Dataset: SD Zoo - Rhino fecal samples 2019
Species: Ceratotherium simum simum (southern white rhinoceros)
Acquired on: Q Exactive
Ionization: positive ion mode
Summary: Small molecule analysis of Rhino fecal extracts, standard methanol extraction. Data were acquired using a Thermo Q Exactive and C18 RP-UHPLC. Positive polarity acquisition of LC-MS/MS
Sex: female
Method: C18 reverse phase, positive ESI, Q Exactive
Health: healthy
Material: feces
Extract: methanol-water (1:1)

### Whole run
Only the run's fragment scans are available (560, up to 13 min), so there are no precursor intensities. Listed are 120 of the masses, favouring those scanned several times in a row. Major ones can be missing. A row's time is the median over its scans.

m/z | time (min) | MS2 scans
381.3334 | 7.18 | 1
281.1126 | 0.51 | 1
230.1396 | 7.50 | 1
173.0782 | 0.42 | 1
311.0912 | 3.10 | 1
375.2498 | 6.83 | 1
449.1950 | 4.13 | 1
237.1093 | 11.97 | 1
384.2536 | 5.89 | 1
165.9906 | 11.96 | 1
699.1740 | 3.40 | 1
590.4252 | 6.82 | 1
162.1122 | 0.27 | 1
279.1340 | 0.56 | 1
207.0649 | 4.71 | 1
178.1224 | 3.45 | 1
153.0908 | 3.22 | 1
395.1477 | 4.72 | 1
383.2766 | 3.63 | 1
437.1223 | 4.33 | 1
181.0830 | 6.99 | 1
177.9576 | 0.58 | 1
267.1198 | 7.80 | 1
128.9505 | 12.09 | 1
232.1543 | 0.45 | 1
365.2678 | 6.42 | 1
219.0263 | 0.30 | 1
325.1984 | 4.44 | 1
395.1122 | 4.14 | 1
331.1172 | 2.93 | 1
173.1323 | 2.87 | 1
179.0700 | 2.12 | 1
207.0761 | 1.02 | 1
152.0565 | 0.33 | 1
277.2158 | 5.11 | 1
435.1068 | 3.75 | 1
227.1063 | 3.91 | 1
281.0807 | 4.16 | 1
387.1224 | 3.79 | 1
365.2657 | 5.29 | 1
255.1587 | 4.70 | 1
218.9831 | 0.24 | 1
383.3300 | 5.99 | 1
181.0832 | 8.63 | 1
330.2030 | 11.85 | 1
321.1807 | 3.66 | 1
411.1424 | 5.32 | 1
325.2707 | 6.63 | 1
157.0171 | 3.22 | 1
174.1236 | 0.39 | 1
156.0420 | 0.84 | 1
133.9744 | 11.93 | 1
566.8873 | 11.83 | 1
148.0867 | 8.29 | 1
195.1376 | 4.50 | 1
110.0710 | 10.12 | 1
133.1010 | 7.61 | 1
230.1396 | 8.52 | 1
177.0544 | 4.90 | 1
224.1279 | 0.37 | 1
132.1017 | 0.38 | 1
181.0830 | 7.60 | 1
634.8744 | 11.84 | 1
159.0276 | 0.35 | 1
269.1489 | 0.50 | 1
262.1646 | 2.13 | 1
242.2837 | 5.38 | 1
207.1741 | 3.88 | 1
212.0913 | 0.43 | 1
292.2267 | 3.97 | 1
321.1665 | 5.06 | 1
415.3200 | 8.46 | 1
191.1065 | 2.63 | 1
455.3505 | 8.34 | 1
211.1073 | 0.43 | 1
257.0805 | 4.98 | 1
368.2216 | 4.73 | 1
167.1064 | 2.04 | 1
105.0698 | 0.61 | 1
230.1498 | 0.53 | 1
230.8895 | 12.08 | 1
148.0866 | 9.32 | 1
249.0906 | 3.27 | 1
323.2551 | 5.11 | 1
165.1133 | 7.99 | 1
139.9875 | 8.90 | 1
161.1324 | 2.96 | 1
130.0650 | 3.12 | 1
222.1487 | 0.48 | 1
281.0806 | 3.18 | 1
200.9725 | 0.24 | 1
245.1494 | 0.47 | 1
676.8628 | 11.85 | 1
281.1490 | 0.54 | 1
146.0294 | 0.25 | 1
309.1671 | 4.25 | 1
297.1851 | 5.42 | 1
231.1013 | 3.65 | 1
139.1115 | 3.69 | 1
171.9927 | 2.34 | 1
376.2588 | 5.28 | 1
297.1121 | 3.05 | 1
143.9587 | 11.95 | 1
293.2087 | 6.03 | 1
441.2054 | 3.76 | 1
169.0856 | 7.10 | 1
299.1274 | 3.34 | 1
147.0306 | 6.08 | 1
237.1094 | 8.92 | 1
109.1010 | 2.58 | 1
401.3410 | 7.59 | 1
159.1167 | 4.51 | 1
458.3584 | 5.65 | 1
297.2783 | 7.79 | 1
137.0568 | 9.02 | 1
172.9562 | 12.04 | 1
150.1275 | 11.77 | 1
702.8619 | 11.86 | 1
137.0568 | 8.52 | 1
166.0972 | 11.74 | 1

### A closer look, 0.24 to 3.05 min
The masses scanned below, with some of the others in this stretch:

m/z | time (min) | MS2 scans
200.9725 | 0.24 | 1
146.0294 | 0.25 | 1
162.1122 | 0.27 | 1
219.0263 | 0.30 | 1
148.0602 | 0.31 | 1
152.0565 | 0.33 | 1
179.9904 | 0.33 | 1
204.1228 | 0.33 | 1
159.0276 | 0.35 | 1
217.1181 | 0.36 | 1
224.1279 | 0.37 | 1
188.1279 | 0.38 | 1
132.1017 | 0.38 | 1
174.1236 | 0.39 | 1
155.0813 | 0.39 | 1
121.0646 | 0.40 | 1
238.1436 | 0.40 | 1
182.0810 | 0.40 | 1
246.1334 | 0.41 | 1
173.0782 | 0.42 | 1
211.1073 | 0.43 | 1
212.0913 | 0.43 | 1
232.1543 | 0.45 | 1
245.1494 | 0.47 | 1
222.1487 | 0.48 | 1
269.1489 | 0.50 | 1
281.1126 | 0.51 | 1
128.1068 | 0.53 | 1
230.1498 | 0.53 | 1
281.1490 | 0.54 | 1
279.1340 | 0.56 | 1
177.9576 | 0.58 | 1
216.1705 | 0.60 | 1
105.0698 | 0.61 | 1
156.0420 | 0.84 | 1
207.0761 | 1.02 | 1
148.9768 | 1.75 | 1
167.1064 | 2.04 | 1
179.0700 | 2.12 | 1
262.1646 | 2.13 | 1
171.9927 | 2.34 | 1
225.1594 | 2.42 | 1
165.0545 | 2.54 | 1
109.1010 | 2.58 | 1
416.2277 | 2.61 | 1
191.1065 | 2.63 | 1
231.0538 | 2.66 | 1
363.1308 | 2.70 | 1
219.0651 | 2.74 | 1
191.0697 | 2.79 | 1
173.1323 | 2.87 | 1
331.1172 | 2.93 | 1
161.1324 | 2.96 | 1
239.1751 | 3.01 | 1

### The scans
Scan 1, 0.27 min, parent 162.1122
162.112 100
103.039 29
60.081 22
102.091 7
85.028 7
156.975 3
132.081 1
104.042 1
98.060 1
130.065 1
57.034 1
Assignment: Ion formula C7H16NO3+; adduct and structure open. (p = 1.00).
Peaks:
- 60.081 = C3H10N+
- 85.028 = C4H5O2+
- 102.091 = C5H12NO+
- 103.039 = C4H7O3+
- 162.112 = precursor

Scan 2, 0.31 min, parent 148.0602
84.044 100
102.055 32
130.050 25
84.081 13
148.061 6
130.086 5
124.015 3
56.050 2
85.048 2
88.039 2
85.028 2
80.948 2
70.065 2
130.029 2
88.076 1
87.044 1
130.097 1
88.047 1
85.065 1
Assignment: Neutral formula C5H9NO4 ([M+H]+); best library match glutamic acid, SMILES O=C(O)C(N)CCC(=O)O. Class: Organic acids and derivatives / Carboxylic acids and derivatives.
Peaks:
- 56.050 = C3H6N+
- 84.044 = C4H6NO+
- 85.028 = C4H5O2+
- 102.055 = C4H8NO2+
- 130.050 = C5H8NO3+
- 148.061 = precursor

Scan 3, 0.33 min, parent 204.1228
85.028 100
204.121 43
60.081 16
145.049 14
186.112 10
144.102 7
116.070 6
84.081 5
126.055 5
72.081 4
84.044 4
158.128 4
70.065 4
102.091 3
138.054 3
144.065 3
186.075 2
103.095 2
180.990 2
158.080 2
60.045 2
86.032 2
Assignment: Ion formula C9H18NO4+; adduct and structure open. (p = 1.00).
Peaks:
- 60.081 = C3H10N+
- 72.081 = C4H10N+
- 84.081 = C5H10N+
- 85.028 = C4H5O2+
- 116.070 = C5H10NO2+
- 126.055 = C6H8NO2+
- 144.102 = C7H14NO2+
- 145.049 = C6H9O4+
- 186.112 = C9H16NO3+
- 204.121 = precursor

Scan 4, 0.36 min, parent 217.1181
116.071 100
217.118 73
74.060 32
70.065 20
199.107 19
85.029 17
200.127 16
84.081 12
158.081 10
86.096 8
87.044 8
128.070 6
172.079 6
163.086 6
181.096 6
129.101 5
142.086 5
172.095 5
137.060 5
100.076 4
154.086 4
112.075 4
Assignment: Ion C9H17N2O4+, likely [M+H]+ of C9H16N2O4; structure open. (p = 0.94). Likely class: Carboxylic acids and derivatives.
Peaks:
- 70.065 = C4H8N+
- 74.060 = C3H8NO+
- 84.081 = C5H10N+
- 85.029 = C4H5O2+
- 86.096 = C5H12N+
- 87.044 = C4H7O2+
- 100.076 = C5H10NO+
- 116.071 = C5H10NO2+
- 128.070 = C6H10NO2+
- 137.060 = C8H9O2+
- 142.086 = C7H12NO2+
- 154.086 = C8H12NO2+
- 158.081 = C7H12NO3+
- 163.086 = C9H11N2O+
- 181.096 = C9H13N2O2+
- 199.107 = C9H15N2O3+
- 217.118 = precursor

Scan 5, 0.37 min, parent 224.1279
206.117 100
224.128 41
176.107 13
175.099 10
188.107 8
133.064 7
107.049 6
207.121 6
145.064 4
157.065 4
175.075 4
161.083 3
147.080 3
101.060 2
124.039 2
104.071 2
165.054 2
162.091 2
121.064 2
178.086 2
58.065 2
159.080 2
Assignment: Ion formula C12H18NO3+; adduct and structure open. (p = 1.00).
Peaks:
- 107.049 = C7H7O+
- 133.064 = C9H9O+
- 145.064 = C10H9O+
- 175.099 = C11H13NO+•
- 176.107 = C11H14NO+
- 188.107 = C12H14NO+
- 206.117 = C12H16NO2+
- 224.128 = precursor

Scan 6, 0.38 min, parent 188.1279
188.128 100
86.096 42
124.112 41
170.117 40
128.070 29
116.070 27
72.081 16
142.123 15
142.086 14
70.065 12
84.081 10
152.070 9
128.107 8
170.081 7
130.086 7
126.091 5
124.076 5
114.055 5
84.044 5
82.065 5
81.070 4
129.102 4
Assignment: Ion C9H18NO3+, likely [M+H]+ of C9H17NO3; structure open. (p = 0.86). Likely class: Carboxylic acids and derivatives.
Peaks:
- 70.065 = C4H8N+
- 72.081 = C4H10N+
- 81.070 = C6H9+
- 82.065 = C5H8N+
- 84.044 = C4H6NO+
- 84.081 = C5H10N+
- 86.096 = C5H12N+
- 114.055 = C5H8NO2+
- 116.070 = C5H10NO2+
- 124.076 = C7H10NO+
- 124.112 = C8H14N+
- 126.091 = C7H12NO+
- 128.070 = C6H10NO2+
- 128.107 = C7H14NO+
- 130.086 = C6H12NO2+
- 142.086 = C7H12NO2+
- 142.123 = C8H16NO+
- 170.117 = C9H16NO2+
- 188.128 = precursor
Possible structures for C9H17NO3 [M+H]+ (probability):
- 1-butyl-4-hydroxypyrrolidine-2-carboxylic acid, CCCCN1CC(O)CC1C(=O)O (0.10)
- other (0.90)

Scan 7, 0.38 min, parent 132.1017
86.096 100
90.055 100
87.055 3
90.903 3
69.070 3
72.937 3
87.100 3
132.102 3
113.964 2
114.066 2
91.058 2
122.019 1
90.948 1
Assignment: Ion C6H14NO2+, likely [M+H]+ of C6H13NO2; structure open. (p = 0.96). Likely class: Carboxylic acids and derivatives.
Peaks:
- 86.096 = C5H12N+
- 90.055 = C3H8NO2+
- 132.102 = precursor
Possible structures for C6H13NO2 [M+H]+ (probability):
- 2-(propan-2-ylamino)propanoic acid, CC(C)NC(C)C(=O)O (0.05)
- Leucine, CC(C)CC(N)C(=O)O (0.05)
- other (0.90)

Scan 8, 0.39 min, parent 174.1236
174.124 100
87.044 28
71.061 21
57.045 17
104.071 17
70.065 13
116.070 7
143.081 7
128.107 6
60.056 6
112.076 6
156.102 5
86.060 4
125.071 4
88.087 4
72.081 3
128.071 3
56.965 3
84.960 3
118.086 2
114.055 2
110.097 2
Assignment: Ion C7H16N3O2+, likely [M+H]+ of C7H15N3O2; structure open. (p = 0.92). Likely class: Carboxylic acids and derivatives.
Peaks:
- 57.045 = C2H5N2+
- 70.065 = C4H8N+
- 71.061 = C3H7N2+
- 72.081 = C4H10N+
- 86.060 = C4H8NO+
- 87.044 = C4H7O2+
- 88.087 = C3H10N3+
- 104.071 = C4H10NO2+
- 112.076 = C6H10NO+
- 114.055 = C5H8NO2+
- 116.070 = C5H10NO2+
- 118.086 = C5H12NO2+
- 125.071 = C6H9N2O+
- 128.071 = C6H10NO2+
- 143.081 = C6H11N2O2+
- 174.124 = precursor
Possible structures for C7H15N3O2 [M+H]+ (probability):
- CN=C(NC)NCCCC(=O)O (in silico) (0.21)
- other (0.79)

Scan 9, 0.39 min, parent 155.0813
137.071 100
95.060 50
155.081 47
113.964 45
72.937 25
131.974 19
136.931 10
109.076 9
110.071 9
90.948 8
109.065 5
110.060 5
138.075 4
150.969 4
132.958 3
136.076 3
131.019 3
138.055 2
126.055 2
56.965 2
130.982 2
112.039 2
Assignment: Ion C7H11N2O2+, likely [M+H]+ of C7H10N2O2; structure open. (p = 0.97).
Peaks:
- 95.060 = C5H7N2+
- 109.076 = C6H9N2+
- 110.060 = C6H8NO+
- 137.071 = C7H9N2O+
- 155.081 = precursor

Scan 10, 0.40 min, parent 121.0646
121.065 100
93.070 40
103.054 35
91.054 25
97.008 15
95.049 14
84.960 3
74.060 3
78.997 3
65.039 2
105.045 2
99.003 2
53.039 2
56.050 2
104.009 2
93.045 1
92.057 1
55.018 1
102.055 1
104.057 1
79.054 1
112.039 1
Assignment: Ion formula C8H9O+; adduct and structure open. (p = 1.00).
Peaks:
- 53.039 = C4H5+
- 65.039 = C5H5+
- 91.054 = C7H7+
- 93.070 = C7H9+
- 95.049 = C6H7O+
- 103.054 = C8H7+
- 121.065 = precursor

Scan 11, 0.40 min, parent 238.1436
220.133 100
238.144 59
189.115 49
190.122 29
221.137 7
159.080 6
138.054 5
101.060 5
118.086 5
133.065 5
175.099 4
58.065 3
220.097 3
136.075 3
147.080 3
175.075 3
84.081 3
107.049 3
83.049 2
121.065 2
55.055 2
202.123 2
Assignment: Ion C13H20NO3+, likely [M+H]+ of C13H19NO3; structure open. (p = 0.97).
Peaks:
- 101.060 = C5H9O2+
- 118.086 = C5H12NO2+
- 133.065 = C9H9O+
- 138.054 = C7H8NO2+
- 159.080 = C11H11O+
- 189.115 = C12H15NO+•
- 190.122 = C12H16NO+
- 220.133 = C13H18NO2+
- 238.144 = precursor

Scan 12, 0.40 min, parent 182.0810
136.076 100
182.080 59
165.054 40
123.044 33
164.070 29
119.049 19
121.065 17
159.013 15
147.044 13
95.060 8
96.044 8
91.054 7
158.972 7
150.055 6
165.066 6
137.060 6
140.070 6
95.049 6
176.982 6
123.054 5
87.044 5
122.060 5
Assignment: C9H11NO3, [M+H]+: Tyrosine or an isomer (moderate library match). NC(Cc1ccc(O)cc1)C(=O)O.
Peaks:
- 91.054 = C7H7+
- 95.049 = C6H7O+
- 119.049 = C8H7O+
- 121.065 = C8H9O+
- 123.044 = C7H7O2+
- 136.076 = C8H10NO+
- 137.060 = C8H9O2+
- 147.044 = C9H7O2+
- 165.054 = C9H9O3+
- 182.080 = precursor

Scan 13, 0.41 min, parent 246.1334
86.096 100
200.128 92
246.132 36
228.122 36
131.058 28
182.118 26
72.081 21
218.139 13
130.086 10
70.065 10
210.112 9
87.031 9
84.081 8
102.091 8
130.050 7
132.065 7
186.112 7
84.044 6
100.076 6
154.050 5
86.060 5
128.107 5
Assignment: Ion formula C11H20NO5+; adduct and structure open. (p = 1.00). Likely class: Carboxylic acids and derivatives.
Peaks:
- 70.065 = C4H8N+
- 72.081 = C4H10N+
- 84.044 = C4H6NO+
- 84.081 = C5H10N+
- 86.060 = C4H8NO+
- 86.096 = C5H12N+
- 100.076 = C5H10NO+
- 102.091 = C5H12NO+
- 128.107 = C7H14NO+
- 130.050 = C5H8NO3+
- 130.086 = C6H12NO2+
- 132.065 = C5H10NO3+
- 182.118 = C10H16NO2+
- 186.112 = C9H16NO3+
- 200.128 = C10H18NO3+
- 210.112 = C11H16NO3+
- 218.139 = C10H20NO4+
- 246.132 = precursor

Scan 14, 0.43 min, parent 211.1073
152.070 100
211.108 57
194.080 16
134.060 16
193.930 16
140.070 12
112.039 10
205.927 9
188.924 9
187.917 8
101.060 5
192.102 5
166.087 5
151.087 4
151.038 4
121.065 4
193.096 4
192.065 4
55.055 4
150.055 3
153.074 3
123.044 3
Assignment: Ion formula C10H15N2O3+; adduct and structure open. (p = 0.99).
Peaks:
- 101.060 = C5H9O2+
- 112.039 = C5H6NO2+
- 121.065 = C8H9O+
- 134.060 = C8H8NO+
- 140.070 = C7H10NO2+
- 151.038 = C8H7O3+
- 151.087 = C8H11N2O+
- 152.070 = C8H10NO2+
- 166.087 = C9H12NO2+
- 193.096 = C10H13N2O2+
- 194.080 = C10H12NO3+
- 211.108 = precursor

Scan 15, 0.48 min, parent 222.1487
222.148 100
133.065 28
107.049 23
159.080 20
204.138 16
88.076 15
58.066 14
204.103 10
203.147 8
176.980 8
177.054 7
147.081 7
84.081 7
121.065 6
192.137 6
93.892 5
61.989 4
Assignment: Ion formula C13H20NO2+; adduct and structure open. (p = 0.99).
Peaks:
- 58.066 = C3H8N+
- 84.081 = C5H10N+
- 88.076 = C4H10NO+
- 107.049 = C7H7O+
- 121.065 = C8H9O+
- 133.065 = C9H9O+
- 147.081 = C10H11O+
- 159.080 = C11H11O+
- 204.138 = C13H18NO+
- 222.148 = precursor

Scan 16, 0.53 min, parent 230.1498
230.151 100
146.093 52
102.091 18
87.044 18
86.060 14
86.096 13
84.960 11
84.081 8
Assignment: Tentative composition C10H20N3O3+. (p = 0.56).
Peaks:
- 84.081 = C5H10N+
- 86.060 = C4H8NO+
- 86.096 = C5H12N+
- 87.044 = C4H7O2+
- 102.091 = C5H12NO+
- 146.093 = C5H12N3O2+
- 230.151 = precursor

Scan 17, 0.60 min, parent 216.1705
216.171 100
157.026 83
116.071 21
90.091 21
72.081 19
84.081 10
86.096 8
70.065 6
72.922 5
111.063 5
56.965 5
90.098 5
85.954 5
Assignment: Tentative composition C10H22N3O2+. Another ion of the same compound would help confirm this.

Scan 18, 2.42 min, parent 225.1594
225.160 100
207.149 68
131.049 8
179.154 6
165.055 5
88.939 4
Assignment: Ion C12H21N2O2+, likely [M+H]+ of C12H20N2O2; structure open. (p = 0.78).
Peaks:
- 179.154 = C11H19N2+
- 207.149 = C12H19N2O+
- 225.160 = precursor

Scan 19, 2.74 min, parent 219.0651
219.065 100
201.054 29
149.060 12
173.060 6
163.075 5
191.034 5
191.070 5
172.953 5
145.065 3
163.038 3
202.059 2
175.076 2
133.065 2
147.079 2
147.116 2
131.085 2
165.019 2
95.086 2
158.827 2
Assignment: Ion C12H11O4+, likely [M+H]+ of C12H10O4; structure open. (p = 0.72).
Peaks:
- 131.085 = C10H11+
- 133.065 = C9H9O+
- 145.065 = C10H9O+
- 149.060 = C9H9O2+
- 163.038 = C9H7O3+
- 163.075 = C10H11O2+
- 173.060 = C11H9O2+
- 175.076 = C11H11O2+
- 191.034 = C10H7O4+
- 191.070 = C11H11O3+
- 201.054 = C12H9O3+
- 219.065 = precursor

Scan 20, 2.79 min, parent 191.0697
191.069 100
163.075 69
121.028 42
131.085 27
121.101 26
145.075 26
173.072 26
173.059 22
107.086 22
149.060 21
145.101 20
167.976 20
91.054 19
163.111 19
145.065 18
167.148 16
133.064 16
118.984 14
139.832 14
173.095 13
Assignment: Ion formula C11H11O3+; adduct and structure open. (p = 1.00).
Peaks:
- 91.054 = C7H7+
- 107.086 = C8H11+
- 121.028 = C7H5O2+
- 133.064 = C9H9O+
- 145.065 = C10H9O+
- 149.060 = C9H9O2+
- 163.075 = C10H11O2+
- 173.059 = C11H9O2+
- 191.069 = precursor

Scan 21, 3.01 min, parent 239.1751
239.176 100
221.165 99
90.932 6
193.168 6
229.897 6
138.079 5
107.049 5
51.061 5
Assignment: Ion formula C13H23N2O2+; adduct and structure open. (p = 0.91).
Peaks:
- 107.049 = C7H7O+
- 221.165 = C13H21N2O+
- 239.176 = precursor

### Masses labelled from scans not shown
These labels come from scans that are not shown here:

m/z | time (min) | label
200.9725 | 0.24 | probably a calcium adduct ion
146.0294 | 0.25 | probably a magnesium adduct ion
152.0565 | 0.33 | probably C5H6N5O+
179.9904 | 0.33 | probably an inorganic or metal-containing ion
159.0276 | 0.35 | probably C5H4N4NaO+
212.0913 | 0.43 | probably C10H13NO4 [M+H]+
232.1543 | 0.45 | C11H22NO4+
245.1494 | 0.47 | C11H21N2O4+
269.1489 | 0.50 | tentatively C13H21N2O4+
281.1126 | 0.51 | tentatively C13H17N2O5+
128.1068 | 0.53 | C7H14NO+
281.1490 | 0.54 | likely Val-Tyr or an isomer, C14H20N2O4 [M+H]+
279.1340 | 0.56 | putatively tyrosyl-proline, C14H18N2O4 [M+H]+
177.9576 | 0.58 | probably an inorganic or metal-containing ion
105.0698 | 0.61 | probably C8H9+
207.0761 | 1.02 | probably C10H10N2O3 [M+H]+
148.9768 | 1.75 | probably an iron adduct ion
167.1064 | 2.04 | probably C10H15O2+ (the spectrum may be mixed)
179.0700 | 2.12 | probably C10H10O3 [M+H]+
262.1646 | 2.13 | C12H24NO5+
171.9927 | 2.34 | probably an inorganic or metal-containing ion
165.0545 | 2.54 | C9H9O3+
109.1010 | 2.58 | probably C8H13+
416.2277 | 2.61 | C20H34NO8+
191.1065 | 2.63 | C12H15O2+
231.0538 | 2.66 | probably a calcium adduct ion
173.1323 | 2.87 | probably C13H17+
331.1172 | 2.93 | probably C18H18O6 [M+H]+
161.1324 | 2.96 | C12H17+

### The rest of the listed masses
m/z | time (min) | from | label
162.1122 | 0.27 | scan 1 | C7H16NO3+
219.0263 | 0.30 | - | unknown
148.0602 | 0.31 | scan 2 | putatively glutamic acid, C5H9NO4 [M+H]+
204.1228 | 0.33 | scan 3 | C9H18NO4+
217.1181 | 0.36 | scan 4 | probably C9H16N2O4 [M+H]+
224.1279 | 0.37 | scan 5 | C12H18NO3+
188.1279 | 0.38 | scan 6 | probably C9H17NO3 [M+H]+
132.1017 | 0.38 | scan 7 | probably C6H13NO2 [M+H]+
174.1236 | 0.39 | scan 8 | probably C7H15N3O2 [M+H]+
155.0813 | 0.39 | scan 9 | probably C7H10N2O2 [M+H]+
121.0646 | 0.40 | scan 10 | C8H9O+
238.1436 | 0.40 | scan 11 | probably C13H19NO3 [M+H]+
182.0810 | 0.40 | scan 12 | tentatively Tyrosine or an isomer, C9H11NO3 [M+H]+
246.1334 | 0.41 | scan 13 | C11H20NO5+
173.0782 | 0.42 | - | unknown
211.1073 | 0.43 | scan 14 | C10H15N2O3+
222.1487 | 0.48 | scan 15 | C13H20NO2+
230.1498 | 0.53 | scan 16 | tentatively C10H20N3O3+
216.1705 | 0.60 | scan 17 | tentatively C10H22N3O2+
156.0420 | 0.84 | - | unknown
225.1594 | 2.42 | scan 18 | probably C12H20N2O2 [M+H]+
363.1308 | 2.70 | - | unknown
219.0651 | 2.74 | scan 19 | probably C12H10O4 [M+H]+
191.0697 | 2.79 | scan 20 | C11H11O3+
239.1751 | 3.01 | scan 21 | C13H23N2O2+